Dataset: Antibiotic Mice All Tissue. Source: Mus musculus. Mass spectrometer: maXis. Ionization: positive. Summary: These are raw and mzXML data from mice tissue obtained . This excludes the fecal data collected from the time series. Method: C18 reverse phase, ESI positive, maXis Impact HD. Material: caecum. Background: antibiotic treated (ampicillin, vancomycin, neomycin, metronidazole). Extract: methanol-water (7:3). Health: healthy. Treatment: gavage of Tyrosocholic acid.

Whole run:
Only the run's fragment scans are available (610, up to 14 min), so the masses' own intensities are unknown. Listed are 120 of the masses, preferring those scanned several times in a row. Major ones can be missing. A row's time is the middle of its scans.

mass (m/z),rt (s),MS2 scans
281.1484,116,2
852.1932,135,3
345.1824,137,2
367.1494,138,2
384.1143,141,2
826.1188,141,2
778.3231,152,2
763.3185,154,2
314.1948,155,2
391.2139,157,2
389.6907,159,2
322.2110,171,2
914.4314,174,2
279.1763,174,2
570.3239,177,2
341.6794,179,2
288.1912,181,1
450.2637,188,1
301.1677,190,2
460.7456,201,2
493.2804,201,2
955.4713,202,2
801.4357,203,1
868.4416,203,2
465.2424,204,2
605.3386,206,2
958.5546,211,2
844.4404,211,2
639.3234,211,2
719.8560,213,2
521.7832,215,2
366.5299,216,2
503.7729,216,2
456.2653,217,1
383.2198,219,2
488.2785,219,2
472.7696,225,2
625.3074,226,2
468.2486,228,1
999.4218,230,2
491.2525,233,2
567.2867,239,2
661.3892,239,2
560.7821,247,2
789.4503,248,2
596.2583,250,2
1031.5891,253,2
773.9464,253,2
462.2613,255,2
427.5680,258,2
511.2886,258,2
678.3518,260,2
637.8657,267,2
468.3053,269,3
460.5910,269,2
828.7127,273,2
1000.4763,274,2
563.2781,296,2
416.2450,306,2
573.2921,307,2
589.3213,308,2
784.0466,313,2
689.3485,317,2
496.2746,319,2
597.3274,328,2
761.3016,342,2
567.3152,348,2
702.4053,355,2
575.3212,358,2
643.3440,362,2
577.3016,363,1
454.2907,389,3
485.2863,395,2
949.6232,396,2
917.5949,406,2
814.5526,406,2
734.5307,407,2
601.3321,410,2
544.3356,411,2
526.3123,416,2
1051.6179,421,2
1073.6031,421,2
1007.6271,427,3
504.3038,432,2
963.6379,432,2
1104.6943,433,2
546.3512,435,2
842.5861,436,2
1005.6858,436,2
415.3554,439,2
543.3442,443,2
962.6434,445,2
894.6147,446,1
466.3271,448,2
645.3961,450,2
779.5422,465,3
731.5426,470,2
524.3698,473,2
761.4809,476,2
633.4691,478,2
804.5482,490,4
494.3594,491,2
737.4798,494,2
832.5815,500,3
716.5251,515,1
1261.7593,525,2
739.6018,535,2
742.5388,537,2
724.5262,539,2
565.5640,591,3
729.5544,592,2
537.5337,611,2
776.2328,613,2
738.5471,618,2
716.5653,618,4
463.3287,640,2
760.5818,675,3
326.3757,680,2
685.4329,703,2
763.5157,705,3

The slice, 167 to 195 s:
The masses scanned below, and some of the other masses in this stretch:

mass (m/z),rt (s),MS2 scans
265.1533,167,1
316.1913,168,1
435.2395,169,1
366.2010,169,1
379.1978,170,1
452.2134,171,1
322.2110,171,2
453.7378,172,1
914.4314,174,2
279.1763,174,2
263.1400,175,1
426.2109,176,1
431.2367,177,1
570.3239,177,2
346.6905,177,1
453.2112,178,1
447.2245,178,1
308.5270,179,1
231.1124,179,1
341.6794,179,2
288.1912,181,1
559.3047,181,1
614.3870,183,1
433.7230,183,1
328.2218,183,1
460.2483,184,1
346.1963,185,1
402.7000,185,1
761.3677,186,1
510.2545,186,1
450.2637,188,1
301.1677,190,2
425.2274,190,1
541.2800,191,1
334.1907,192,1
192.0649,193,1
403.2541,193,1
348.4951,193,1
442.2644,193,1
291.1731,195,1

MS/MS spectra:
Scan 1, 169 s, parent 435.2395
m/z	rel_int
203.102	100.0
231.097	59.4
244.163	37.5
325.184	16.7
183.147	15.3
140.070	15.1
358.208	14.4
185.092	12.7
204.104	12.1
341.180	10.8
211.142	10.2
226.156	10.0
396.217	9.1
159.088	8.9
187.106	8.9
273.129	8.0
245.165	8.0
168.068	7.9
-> Likely magnesium adduct ion: MgC15H38N3O8Na+. Estimated probability 0.59.

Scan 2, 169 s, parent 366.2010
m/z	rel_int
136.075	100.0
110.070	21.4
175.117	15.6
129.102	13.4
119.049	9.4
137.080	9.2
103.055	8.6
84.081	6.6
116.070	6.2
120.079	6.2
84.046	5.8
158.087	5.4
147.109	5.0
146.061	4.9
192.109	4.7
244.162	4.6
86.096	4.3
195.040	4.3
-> C18H28N3O5+; most likely C18H27N3O5 as [M+H]+. No structure assigned. Estimated probability 0.91. Class: Carboxylic acids and derivatives.
Annotated peaks: 84.081: C5H10N+; 86.096: C5H12N+; 110.070: C5H8N3+; 116.070: C5H10NO2+; 119.049: C8H7O+; 129.102: C6H13N2O+; 136.075: C8H10NO+; 195.040: C8H7N2O4+ loss of C10H21NO
Candidates for C18H27N3O5 [M+H]+, with the chance of each: 0.08 Tyr-Ala-Ile, CCC(C)C(NC(=O)C(C)NC(=O)C(N)Cc1ccc(O)cc1)C(=O)O; 0.04 Tyr-Ile-Ala, CCC(C)C(NC(=O)C(N)Cc1ccc(O)cc1)C(=O)NC(C)C(=O)O; 0.04 Tyr-Ala-Leu, CC(C)CC(NC(=O)C(C)NC(=O)C(N)Cc1ccc(O)cc1)C(=O)O; 0.84 other

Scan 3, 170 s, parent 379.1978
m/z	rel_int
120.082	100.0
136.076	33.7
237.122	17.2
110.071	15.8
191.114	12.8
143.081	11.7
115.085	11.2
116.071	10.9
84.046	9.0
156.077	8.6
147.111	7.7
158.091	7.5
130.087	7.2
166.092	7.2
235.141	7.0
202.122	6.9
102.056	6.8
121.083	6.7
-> Fragments with one fitting formula: 158.091 C6H12N3O2+, 143.081 C6H11N2O2+, 136.076 C8H10NO+, 116.071 C5H10NO2+, 110.071 C5H8N3+, 102.056 C4H8NO2+. Possible markers: 136.076 (tyrosine immonium), 110.071 (histidine immonium).

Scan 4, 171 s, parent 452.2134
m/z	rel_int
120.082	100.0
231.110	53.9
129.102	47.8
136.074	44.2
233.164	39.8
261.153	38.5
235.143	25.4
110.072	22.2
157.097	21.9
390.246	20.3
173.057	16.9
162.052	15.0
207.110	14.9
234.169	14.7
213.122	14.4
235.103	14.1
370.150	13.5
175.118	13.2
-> No annotation.

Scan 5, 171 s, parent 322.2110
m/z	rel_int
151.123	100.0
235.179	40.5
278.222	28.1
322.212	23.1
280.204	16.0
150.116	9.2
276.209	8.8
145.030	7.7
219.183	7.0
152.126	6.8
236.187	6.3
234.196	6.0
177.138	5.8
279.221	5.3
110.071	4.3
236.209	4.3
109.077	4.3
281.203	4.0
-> Best ion formula, uncertain: C17H28N3O3+. A better scan would help confirm this. Estimated probability 0.72.
Annotated peaks: 109.077: C6H9N2+; 110.071: C5H8N3+; 151.123: C9H15N2+ loss of C8H13NO3; 177.138: C11H17N2+ loss of C6H11NO3; 234.196: C14H24N3+ loss of C3H4O3; 235.179: C14H23N2O+ loss of C3H5NO2; 278.222: C16H28N3O+ loss of CO2; 322.212: C17H28N3O3+ precursor

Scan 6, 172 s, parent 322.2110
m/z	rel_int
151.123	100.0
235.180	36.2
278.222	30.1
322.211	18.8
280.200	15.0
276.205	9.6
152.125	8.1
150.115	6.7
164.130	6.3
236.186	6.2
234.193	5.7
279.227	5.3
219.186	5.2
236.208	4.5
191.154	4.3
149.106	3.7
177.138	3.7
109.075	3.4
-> Best ion formula, uncertain: C17H28N3O3+. A better scan would help confirm this. Estimated probability 0.72.
Annotated peaks: 151.123: C9H15N2+ loss of C8H13NO3; 191.154: C12H19N2+ loss of C5H9NO3; 219.186: C14H23N2+ loss of C3H5NO3; 235.180: C14H23N2O+ loss of C3H5NO2; 276.205: C16H26N3O+ loss of CH2O2; 278.222: C16H28N3O+ loss of CO2; 280.200: C15H26N3O2+ loss of C2H2O; 322.211: C17H28N3O3+ precursor

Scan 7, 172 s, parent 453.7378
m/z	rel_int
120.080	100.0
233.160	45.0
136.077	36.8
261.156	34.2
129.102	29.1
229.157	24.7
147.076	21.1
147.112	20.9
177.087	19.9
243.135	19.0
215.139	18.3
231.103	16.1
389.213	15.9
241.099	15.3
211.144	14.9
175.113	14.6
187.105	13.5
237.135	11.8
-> Fragments with one fitting formula: 147.112 C6H15N2O2+, 129.102 C6H13N2O+.

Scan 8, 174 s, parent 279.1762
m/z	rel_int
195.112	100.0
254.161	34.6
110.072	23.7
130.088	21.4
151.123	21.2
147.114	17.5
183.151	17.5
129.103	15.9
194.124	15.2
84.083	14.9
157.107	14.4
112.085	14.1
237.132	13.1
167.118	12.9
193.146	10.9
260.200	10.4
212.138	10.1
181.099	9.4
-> Not annotated.

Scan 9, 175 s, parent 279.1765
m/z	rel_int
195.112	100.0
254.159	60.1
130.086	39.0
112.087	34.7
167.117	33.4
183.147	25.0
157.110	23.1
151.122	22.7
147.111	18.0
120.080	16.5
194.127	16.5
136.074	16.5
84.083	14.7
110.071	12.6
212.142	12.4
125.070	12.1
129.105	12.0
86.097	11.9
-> Fragments with one fitting formula: 151.122 C9H15N2+, 110.071 C5H8N3+.

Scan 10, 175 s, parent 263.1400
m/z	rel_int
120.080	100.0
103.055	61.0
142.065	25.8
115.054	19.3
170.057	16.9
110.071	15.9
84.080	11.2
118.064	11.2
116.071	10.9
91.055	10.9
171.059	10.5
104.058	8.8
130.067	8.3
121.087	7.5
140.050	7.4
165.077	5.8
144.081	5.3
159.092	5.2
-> C14H19N2O3+; most likely C14H18N2O3 as [M+H]+. No structure assigned. Estimated probability 0.80. Class: Cinnamic acids and derivatives. A better scan would help confirm this.
Annotated peaks: 84.080: C5H10N+ loss of C9H9NO3; 91.055: C7H7+ loss of C7H12N2O3; 103.055: C8H7+ loss of C6H12N2O3; 115.054: C9H7+ loss of C5H12N2O3; 116.071: C5H10NO2+ loss of C9H9NO; 118.064: C8H8N+ loss of C6H11NO3; 140.050: C10H6N+; 142.065: C10H8N+ loss of C4H11NO3; 144.081: C10H10N+ loss of C4H9NO3; 159.092: C10H11N2+ loss of C4H8O3
Candidates for C14H18N2O3 [M+H]+, with the chance of each: 0.24 COc1cc(C=CC(=O)N2CCNCC2)ccc1O; 0.76 other

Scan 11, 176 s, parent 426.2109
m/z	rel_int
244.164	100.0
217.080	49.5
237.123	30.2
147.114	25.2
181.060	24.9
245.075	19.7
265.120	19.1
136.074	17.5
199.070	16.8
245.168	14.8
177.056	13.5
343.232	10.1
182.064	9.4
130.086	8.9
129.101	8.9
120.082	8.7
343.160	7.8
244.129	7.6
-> Fragments with one fitting formula: 130.086 C6H12NO2+.

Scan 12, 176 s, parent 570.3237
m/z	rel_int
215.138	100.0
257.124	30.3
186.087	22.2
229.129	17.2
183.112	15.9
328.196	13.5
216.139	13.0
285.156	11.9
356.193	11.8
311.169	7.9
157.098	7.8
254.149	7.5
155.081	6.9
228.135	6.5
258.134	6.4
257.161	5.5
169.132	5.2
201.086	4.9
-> C25H44N7O8+; most likely C25H43N7O8 as [M+H]+. No structure assigned. Estimated probability 0.73.
Annotated peaks: 155.081: C7H11N2O2+; 183.112: C9H15N2O2+; 186.087: C7H12N3O3+; 201.086: C8H13N2O4+; 215.138: C10H19N2O3+; 229.129: C9H17N4O3+; 254.149: C12H20N3O3+; 257.124: C10H17N4O4+; 257.161: C11H21N4O3+; 285.156: C12H21N4O4+

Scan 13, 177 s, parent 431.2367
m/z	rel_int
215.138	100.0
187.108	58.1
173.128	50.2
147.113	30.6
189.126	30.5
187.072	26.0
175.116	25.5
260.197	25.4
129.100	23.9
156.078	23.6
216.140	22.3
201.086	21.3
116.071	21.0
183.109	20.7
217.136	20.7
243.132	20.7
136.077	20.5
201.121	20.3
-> Fragments with one fitting formula: 116.071 C5H10NO2+.

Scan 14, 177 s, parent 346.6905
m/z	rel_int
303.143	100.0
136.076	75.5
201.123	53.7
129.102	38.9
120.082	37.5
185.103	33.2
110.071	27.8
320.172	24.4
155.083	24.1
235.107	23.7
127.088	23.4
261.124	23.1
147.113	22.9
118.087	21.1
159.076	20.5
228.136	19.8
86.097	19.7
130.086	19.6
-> Fragments with one fitting formula: 136.076 C8H10NO+, 129.102 C6H13N2O+, 86.097 C5H12N+. Possible markers: 136.076 (tyrosine immonium), 86.097 (leucine or isoleucine immonium).

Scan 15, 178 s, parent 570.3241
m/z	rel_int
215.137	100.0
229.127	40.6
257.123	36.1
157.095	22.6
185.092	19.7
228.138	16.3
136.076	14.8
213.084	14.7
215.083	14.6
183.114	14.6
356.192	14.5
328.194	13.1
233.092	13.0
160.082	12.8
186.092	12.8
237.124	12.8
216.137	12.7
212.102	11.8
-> Best ion formula, uncertain: C25H44N7O8+. A better scan would help confirm this. Estimated probability 0.73.
Annotated peaks: 136.076: C8H10NO+; 185.092: C8H13N2O3+; 212.102: C9H14N3O3+; 228.138: C15H18NO+; 229.127: C7H15N7O2+•; 233.092: C12H13N2O3+; 237.124: C12H17N2O3+; 356.192: C15H26N5O5+

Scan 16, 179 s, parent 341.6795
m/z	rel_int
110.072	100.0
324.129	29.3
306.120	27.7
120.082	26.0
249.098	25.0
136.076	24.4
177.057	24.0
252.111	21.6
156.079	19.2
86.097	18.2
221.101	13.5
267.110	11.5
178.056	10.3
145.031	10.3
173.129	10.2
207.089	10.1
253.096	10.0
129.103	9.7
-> Fragments with one fitting formula: 136.076 C8H10NO+, 86.097 C5H12N+. Possible markers: 136.076 (tyrosine immonium), 86.097 (leucine or isoleucine immonium).

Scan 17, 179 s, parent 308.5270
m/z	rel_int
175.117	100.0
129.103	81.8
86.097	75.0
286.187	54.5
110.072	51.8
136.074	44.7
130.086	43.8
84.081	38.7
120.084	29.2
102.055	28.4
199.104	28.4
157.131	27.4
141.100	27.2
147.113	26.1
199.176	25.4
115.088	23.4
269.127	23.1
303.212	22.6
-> Fragments with one fitting formula: 102.055 C4H8NO2+, 86.097 C5H12N+, 84.081 C5H10N+. Possible markers: 86.097 (leucine or isoleucine immonium), 84.081 (lysine or pipecolate immonium).

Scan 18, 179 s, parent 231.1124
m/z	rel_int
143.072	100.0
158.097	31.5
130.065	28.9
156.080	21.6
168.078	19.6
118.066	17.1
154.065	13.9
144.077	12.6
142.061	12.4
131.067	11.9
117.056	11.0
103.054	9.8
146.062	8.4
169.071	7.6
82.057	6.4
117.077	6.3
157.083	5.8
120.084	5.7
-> Tentatively Tetrahydroharman-3-carboxylic acid, CC1NC(C(=O)O)Cc2c1[nH]c1ccccc21 or a related isomer (C13H14N2O2, [M+H]+). Estimated probability 0.63. Class: Harmala alkaloids. A better scan would help confirm this.
Annotated peaks: 103.054: C8H7+ loss of C5H8N2O2; 130.065: C9H8N+ loss of C4H7NO2; 143.072: C10H9N+•; 154.065: C11H8N+ loss of C2H7NO2; 156.080: C11H10N+ loss of C2H5NO2; 158.097: C11H12N+ loss of C2H3NO2
Candidates for C13H14N2O2 [M+H]+, with the chance of each: 0.44 Tetrahydroharman-3-carboxylic acid, CC1NC(C(=O)O)Cc2c1[nH]c1ccccc21; 0.05 CC1c2c([nH]c3ccccc23)CNC1C(=O)O; 0.04 CC1NCC(C(=O)O)c2c1[nH]c1ccccc21; 0.47 other

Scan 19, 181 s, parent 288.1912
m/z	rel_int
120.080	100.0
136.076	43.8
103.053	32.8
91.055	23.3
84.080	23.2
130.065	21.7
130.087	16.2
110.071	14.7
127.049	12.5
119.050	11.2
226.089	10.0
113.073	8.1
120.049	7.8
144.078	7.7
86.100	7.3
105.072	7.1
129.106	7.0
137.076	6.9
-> Fragments with one fitting formula: 130.087 C6H12NO2+, 127.049 C5H7N2O2+, 84.080 C5H10N+. Possible markers: 84.080 (lysine or pipecolate immonium).

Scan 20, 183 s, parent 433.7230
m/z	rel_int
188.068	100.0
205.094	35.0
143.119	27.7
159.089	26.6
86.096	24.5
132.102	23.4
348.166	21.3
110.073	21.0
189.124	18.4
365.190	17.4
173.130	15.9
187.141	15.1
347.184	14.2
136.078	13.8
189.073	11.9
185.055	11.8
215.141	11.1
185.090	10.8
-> Fragments with one fitting formula: 132.102 C6H14NO2+, 86.096 C5H12N+. Possible markers: 86.096 (leucine or isoleucine immonium).

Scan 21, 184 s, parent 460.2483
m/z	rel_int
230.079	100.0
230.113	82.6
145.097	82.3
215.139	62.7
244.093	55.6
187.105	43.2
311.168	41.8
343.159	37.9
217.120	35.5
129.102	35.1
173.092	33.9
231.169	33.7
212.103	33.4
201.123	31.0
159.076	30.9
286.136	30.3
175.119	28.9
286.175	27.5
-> Fragments with one fitting formula: 159.076 C6H11N2O3+, 145.097 C6H13N2O2+, 129.102 C6H13N2O+.

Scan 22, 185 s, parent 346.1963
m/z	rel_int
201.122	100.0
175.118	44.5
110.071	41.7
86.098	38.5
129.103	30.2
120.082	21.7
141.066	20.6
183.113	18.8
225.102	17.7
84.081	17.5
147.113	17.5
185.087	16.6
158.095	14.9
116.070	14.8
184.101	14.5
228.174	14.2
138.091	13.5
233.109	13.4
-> Best ion formula, uncertain: C15H28N3O6+. Estimated probability 0.58.
Annotated peaks: 84.081: C5H10N+; 110.071: C5H8N3+; 116.070: C5H10NO2+; 129.103: C6H13N2O+; 138.091: C8H12NO+; 141.066: C6H9N2O2+; 147.113: C6H15N2O2+ loss of C9H13NO4; 158.095: C11H12N+; 183.113: C9H15N2O2+ loss of C6H13NO4; 201.122: C9H17N2O3+ loss of C6H11NO3
Candidates for C15H27N3O6 [M+H]+, with the chance of each: 0.21 Leu-Asp-Val, CC(C)CC(N)C(=O)NC(CC(=O)O)C(=O)NC(C(=O)O)C(C)C; 0.07 Asp-Leu-Val, CC(C)CC(NC(=O)C(N)CC(=O)O)C(=O)NC(C(=O)O)C(C)C; 0.05 Asp-Ile-Val, CCC(C)C(NC(=O)C(N)CC(=O)O)C(=O)NC(C(=O)O)C(C)C; 0.04 Val-Asp-Ile, CCC(C)C(NC(=O)C(CC(=O)O)NC(=O)C(N)C(C)C)C(=O)O; 0.03 Ile-Asp-Val, CCC(C)C(N)C(=O)NC(CC(=O)O)C(=O)NC(C(=O)O)C(C)C; 0.60 other

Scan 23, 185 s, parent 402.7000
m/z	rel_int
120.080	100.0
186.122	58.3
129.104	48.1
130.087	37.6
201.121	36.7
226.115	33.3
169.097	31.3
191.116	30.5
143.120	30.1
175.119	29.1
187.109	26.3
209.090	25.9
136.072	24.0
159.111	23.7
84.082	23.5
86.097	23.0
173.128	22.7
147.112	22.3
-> Fragments with one fitting formula: 147.112 C6H15N2O2+, 86.097 C5H12N+. Possible markers: 86.097 (leucine or isoleucine immonium).

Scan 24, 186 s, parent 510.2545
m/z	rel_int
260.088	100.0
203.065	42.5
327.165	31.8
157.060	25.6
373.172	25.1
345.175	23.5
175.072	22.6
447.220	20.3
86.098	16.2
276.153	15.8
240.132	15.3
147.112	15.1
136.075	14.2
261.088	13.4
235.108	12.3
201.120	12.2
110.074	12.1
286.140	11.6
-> Fragments with one fitting formula: 157.060 C6H9N2O3+, 147.112 C6H15N2O2+.

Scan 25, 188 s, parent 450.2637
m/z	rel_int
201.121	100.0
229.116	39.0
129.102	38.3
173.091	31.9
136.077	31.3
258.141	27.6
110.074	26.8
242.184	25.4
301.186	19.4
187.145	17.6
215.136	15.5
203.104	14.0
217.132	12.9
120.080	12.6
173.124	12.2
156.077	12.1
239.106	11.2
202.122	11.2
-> Not annotated.

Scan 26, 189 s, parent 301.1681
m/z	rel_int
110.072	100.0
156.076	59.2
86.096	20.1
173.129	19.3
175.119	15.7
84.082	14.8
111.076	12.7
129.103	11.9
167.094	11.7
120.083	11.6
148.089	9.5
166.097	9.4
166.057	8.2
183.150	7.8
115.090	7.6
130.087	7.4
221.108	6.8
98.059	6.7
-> Fragments with one fitting formula: 166.097 C8H12N3O+, 129.103 C6H13N2O+, 86.096 C5H12N+, 84.082 C5H10N+. Possible markers: 86.096 (leucine or isoleucine immonium).

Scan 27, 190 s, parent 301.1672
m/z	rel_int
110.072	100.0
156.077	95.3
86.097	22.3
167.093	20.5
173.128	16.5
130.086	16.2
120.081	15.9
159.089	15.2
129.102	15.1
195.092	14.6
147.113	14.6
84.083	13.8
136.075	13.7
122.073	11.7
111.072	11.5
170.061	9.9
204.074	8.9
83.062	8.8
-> Fragments with one fitting formula: 130.086 C6H12NO2+, 86.097 C5H12N+. Possible markers: 86.097 (leucine or isoleucine immonium).

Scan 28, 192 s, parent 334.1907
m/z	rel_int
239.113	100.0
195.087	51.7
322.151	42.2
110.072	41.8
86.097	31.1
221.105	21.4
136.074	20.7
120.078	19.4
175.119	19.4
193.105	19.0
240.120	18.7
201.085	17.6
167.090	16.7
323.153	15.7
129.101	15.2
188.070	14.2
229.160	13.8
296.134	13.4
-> Fragments with one fitting formula: 86.097 C5H12N+. Possible markers: 86.097 (leucine or isoleucine immonium).

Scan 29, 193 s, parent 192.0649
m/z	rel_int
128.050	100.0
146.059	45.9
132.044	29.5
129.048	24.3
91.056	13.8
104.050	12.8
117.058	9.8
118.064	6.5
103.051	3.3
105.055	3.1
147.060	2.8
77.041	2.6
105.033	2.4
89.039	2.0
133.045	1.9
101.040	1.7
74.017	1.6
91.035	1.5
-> Best ion formula, uncertain: C10H10NO3+. The call may need more than this one scan. Estimated probability 0.68.
Annotated peaks: 128.050: C9H6N+ loss of CH2O2 + H2O; 132.044: C8H6NO+ loss of C2H4O2; 146.059: C9H8NO+ loss of CH2O2
Candidates for C10H9NO3 [M+H]+, with the chance of each: 0.55 (2-oxo-2,3-dihydro-1H-indol-3-yl)acetic acid, O=C(O)CC1C(O)=Nc2ccccc21; 0.45 other

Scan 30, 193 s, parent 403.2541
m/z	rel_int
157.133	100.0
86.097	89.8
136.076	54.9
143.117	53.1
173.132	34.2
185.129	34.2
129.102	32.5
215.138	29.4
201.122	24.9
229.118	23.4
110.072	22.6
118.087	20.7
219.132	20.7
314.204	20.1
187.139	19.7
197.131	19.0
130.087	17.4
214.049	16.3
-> C18H35N4O6+; most likely C18H34N4O6 as [M+H]+. No structure assigned. Estimated probability 0.93. Class: Polypeptides.
Annotated peaks: 129.102: C6H13N2O+; 136.076: C8H10NO+; 143.117: C7H15N2O+; 157.133: C8H17N2O+; 173.132: C13H17+; 185.129: C9H17N2O2+; 197.131: C15H17+; 201.122: C9H17N2O3+; 214.049: C12H8NO3+; 215.138: C10H19N2O3+ loss of C8H16N2O3; 219.132: C9H19N2O4+ loss of C9H16N2O2; 229.118: C10H17N2O4+ loss of C8H18N2O2
Candidates for C18H34N4O6 [M+H]+, with the chance of each: 0.08 CC(C)CC(NC(=O)C(C)N)C(=O)NC(C(=O)NC(C(=O)O)C(C)C)C(C)O (in silico); 0.04 CCC(C)C(NC(=O)C(C)N)C(=O)NC(C(=O)NC(C(=O)O)C(C)C)C(C)O (in silico); 0.88 other

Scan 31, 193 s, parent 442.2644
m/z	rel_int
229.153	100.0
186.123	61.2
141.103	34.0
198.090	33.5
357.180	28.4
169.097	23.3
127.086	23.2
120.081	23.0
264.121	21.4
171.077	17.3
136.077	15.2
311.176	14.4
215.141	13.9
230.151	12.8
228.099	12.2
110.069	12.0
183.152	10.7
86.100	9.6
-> C20H36N5O6+; most likely C20H35N5O6 as [M+H]+. No structure assigned. Estimated probability 0.85.
Annotated peaks: 127.086: C6H11N2O+; 169.097: C8H13N2O2+; 171.077: C7H11N2O3+; 186.123: C8H16N3O2+; 198.090: C13H12NO+; 215.141: C13H17N3+•; 229.153: C11H21N2O3+; 311.176: C19H23N2O2+
Candidates for C20H35N5O6 [M+H]+, with the chance of each: 0.11 CCC(C)C(NC(=O)C1CCCN1C(=O)C(NC(=O)C(N)CC(N)=O)C(C)C)C(=O)O (in silico); 0.07 CC(C)CC(NC(=O)C1CCCN1C(=O)C(NC(=O)C(N)CC(N)=O)C(C)C)C(=O)O (in silico); 0.82 other

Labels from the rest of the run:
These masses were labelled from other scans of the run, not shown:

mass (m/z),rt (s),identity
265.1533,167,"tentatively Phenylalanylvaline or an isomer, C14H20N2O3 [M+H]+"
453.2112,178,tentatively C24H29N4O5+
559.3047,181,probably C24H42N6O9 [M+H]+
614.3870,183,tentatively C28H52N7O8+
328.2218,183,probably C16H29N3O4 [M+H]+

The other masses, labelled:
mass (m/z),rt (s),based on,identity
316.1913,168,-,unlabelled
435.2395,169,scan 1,probably a magnesium adduct ion
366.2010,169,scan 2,probably C18H27N3O5 [M+H]+
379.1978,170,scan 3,unlabelled
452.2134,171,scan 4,unlabelled
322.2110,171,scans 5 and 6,tentatively C17H28N3O3+
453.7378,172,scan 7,unlabelled
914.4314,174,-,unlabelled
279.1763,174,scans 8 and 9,unlabelled
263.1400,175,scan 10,probably C14H18N2O3 [M+H]+
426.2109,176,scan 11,unlabelled
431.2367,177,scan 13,unlabelled
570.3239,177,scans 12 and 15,probably C25H43N7O8 [M+H]+
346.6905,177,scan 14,unlabelled
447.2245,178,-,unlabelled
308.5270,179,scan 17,unlabelled
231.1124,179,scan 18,"tentatively Tetrahydroharman-3-carboxylic acid or an isomer, C13H14N2O2 [M+H]+"
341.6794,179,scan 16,unlabelled
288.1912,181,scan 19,unlabelled
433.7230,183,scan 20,unlabelled
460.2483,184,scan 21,unlabelled
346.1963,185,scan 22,tentatively C15H28N3O6+
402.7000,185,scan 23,unlabelled
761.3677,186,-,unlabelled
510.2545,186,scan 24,unlabelled
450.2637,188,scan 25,unlabelled
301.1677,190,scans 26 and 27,unlabelled
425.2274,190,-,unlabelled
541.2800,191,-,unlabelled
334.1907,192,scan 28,unlabelled
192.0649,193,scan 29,tentatively C10H10NO3+
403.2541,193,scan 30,probably C18H34N4O6 [M+H]+
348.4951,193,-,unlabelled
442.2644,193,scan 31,probably C20H35N5O6 [M+H]+
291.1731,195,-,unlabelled